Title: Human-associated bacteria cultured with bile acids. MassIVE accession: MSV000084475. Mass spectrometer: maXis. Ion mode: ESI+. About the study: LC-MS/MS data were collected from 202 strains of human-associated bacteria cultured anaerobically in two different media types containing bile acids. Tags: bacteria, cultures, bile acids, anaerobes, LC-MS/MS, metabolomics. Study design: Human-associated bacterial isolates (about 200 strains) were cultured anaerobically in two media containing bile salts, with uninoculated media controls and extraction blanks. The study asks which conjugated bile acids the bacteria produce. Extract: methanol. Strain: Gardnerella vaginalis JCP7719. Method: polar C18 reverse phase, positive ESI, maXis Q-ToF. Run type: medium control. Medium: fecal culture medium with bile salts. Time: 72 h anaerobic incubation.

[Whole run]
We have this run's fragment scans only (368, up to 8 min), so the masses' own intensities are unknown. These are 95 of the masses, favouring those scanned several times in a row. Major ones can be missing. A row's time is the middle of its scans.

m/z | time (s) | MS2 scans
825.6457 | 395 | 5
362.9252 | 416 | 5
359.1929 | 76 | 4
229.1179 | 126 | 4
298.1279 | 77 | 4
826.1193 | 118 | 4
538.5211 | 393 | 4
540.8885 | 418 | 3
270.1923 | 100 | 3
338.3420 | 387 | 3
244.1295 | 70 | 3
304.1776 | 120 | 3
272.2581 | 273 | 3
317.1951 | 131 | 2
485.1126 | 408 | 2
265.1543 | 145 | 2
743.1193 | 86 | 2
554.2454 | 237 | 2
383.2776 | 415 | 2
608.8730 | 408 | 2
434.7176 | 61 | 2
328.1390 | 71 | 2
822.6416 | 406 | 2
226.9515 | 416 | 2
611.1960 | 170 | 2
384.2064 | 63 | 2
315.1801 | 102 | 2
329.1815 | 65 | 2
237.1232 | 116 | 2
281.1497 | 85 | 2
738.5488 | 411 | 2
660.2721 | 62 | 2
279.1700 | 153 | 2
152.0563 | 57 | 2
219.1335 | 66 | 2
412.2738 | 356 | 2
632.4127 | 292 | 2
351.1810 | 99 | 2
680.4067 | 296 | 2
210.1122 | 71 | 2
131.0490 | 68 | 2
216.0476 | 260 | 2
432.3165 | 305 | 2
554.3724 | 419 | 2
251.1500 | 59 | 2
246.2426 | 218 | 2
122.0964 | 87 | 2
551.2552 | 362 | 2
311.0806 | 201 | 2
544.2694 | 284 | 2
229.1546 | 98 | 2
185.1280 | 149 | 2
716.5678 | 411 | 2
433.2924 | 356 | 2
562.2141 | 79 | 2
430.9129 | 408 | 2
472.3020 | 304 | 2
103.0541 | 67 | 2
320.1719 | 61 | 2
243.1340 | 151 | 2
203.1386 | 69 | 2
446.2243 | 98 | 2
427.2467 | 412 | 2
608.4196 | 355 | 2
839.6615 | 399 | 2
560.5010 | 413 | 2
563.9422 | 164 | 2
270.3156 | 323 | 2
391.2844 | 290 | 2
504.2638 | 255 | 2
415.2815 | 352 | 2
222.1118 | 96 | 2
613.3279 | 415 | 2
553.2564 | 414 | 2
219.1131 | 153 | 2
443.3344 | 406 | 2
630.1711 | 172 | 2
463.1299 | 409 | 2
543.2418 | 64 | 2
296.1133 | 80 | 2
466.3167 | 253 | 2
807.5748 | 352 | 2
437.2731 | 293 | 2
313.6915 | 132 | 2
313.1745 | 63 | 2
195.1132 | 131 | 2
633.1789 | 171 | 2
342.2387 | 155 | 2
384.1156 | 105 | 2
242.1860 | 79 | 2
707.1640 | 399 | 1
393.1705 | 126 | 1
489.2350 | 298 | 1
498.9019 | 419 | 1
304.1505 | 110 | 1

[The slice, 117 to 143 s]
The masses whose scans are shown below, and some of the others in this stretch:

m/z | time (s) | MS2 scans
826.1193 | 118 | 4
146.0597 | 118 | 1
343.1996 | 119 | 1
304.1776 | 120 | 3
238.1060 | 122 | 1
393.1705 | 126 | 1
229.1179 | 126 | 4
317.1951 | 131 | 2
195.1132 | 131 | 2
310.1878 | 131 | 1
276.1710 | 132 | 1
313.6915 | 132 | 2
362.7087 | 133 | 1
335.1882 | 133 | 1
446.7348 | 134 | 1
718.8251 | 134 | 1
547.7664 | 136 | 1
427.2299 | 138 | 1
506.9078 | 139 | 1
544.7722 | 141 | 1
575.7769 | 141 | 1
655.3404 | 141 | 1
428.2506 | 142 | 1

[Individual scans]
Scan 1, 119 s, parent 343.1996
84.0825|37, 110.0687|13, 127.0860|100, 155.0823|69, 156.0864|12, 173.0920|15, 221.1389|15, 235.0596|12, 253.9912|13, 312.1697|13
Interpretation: Ion formula probably C15H27N4O5+. A better scan would help confirm this.
Fragment ions:
- 127.0860 = C6H11N2O+
- 155.0823 = C7H11N2O2+
- 173.0920 = C7H13N2O3+

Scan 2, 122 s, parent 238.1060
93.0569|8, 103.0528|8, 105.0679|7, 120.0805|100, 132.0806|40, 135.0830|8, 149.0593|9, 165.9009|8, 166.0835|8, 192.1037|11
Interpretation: C12H16NO4+; most likely C12H15NO4 as [M+H]+. No structure assigned. A better scan would help confirm this.
Fragment ions:
- 120.0805 = C8H10N+
- 132.0806 = C9H10N+
- 149.0593 = C9H9O2+ loss of C3H7NO2

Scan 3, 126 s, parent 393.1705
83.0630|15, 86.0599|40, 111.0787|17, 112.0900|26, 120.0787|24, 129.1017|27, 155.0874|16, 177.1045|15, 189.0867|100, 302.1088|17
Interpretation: By mass alone: 86.0599 C4H8NO+.

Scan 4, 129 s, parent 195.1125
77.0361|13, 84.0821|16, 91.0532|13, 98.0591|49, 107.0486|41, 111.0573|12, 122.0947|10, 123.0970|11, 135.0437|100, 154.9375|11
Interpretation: C10H15N2O2+; most likely C10H14N2O2 as [M+H]+. No structure assigned.
Fragment ions:
- 91.0532 = C7H7+
- 98.0591 = C5H8NO+ loss of C5H7NO
- 107.0486 = C7H7O+ loss of C3H8N2O
- 135.0437 = C8H7O2+ loss of C2H8N2

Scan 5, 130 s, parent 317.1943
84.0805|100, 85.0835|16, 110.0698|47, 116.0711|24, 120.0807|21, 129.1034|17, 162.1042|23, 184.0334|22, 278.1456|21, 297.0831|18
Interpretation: By mass alone: 120.0807 C8H10N+, 116.0711 C5H10NO2+, 84.0805 C5H10N+.

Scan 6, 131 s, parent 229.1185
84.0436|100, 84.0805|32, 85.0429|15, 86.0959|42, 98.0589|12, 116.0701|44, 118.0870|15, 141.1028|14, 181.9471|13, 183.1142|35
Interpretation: C10H17N2O4+; most likely C10H16N2O4 as [M+H]+. No structure assigned. Class: Carboxylic acids and derivatives.
Fragment ions:
- 84.0436 = C4H6NO+
- 84.0805 = C5H10N+
- 86.0959 = C5H12N+
- 116.0701 = C5H10NO2+
- 118.0870 = C5H12NO2+
- 141.1028 = C7H13N2O+ loss of C3H4O3
Candidates for C10H16N2O4 [M+H]+, with the chance of each:
- Pyroglutamylvaline, CC(C)C(NC(=O)C1CCC(=O)N1)C(=O)O: 0.23
- not listed: 0.77

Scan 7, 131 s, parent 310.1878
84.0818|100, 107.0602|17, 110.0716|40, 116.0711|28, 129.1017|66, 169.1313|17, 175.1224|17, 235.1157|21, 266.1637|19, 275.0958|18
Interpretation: By mass alone: 116.0711 C5H10NO2+, 107.0602 C6H7N2+.

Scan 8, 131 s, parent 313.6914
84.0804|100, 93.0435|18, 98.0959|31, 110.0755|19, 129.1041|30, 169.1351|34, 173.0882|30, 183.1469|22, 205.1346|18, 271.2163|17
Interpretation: By mass alone: 98.0959 C6H12N+, 84.0804 C5H10N+.

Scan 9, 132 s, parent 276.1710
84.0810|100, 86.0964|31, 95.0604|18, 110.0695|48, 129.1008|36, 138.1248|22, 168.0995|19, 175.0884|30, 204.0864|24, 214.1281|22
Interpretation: Ion formula probably C15H22N3O2+. Much of the strong signal is not assigned to this ion.

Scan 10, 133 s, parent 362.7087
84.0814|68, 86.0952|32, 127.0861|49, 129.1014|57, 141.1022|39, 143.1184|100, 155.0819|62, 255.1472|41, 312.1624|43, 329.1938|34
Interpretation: By mass alone: 143.1184 C7H15N2O+, 84.0814 C5H10N+.

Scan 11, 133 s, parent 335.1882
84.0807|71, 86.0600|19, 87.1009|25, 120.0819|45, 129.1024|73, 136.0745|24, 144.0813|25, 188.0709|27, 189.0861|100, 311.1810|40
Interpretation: By mass alone: 144.0813 C10H10N+, 129.1024 C6H13N2O+, 86.0600 C4H8NO+, 84.0807 C5H10N+.

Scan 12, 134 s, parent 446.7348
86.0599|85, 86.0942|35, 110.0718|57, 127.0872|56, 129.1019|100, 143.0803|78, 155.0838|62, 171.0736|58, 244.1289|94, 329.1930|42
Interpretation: By mass alone: 127.0872 C6H11N2O+, 86.0599 C4H8NO+.

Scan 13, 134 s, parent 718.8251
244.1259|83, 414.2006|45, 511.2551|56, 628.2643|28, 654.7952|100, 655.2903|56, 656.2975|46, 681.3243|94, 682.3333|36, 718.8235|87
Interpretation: Unknown.

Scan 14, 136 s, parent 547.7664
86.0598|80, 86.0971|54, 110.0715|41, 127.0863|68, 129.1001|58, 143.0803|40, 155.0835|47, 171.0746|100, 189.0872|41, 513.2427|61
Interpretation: By mass alone: 86.0971 C5H12N+, 86.0598 C4H8NO+.

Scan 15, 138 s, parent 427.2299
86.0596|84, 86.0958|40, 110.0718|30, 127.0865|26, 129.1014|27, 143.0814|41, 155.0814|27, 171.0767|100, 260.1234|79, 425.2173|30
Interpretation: By mass alone: 143.0814 C6H11N2O2+, 86.0958 C5H12N+, 86.0596 C4H8NO+.

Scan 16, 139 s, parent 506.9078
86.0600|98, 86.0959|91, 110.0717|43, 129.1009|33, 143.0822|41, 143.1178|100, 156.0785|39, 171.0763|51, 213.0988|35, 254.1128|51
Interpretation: By mass alone: 171.0763 C7H11N2O3+, 86.0959 C5H12N+, 86.0600 C4H8NO+.

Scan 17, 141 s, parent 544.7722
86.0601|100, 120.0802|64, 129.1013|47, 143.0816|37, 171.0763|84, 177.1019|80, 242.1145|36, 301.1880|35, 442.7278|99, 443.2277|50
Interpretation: By mass alone: 171.0763 C7H11N2O3+, 120.0802 C8H10N+, 86.0601 C4H8NO+.

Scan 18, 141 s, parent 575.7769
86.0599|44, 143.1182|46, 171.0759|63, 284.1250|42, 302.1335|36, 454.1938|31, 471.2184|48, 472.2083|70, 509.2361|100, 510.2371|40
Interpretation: By mass alone: 171.0759 C7H11N2O3+, 143.1182 C7H15N2O+, 86.0599 C4H8NO+.

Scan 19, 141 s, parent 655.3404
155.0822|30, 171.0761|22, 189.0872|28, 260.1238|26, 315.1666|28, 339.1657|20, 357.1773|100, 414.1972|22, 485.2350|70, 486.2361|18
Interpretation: Ion formula probably C28H47N8O10+.
Fragment ions:
- 155.0822 = C7H11N2O2+
- 171.0761 = C7H11N2O3+
- 260.1238 = C10H18N3O5+
- 414.1972 = C17H28N5O7+
- 485.2350 = C20H33N6O8+

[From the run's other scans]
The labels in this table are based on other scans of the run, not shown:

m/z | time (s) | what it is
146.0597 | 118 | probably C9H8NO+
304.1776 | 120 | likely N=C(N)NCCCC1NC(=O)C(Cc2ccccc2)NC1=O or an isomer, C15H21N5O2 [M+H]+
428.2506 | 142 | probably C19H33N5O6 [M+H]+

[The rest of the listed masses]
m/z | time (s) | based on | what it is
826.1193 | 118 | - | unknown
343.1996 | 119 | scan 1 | tentatively C15H27N4O5+
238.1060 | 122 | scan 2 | probably C12H15NO4 [M+H]+
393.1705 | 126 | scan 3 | unknown
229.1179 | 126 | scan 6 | probably C10H16N2O4 [M+H]+
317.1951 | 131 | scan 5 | unknown
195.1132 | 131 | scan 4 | probably C10H14N2O2 [M+H]+
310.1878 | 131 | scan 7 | unknown
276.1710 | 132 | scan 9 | tentatively C15H22N3O2+ (the spectrum may be mixed)
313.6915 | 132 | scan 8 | unknown
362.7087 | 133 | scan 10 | unknown
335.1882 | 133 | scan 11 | unknown
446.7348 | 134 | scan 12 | unknown
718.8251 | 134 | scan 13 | unknown
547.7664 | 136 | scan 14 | unknown
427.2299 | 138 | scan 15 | unknown
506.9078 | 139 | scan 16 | unknown
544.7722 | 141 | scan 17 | unknown
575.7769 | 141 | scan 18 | unknown
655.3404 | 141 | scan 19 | tentatively C28H47N8O10+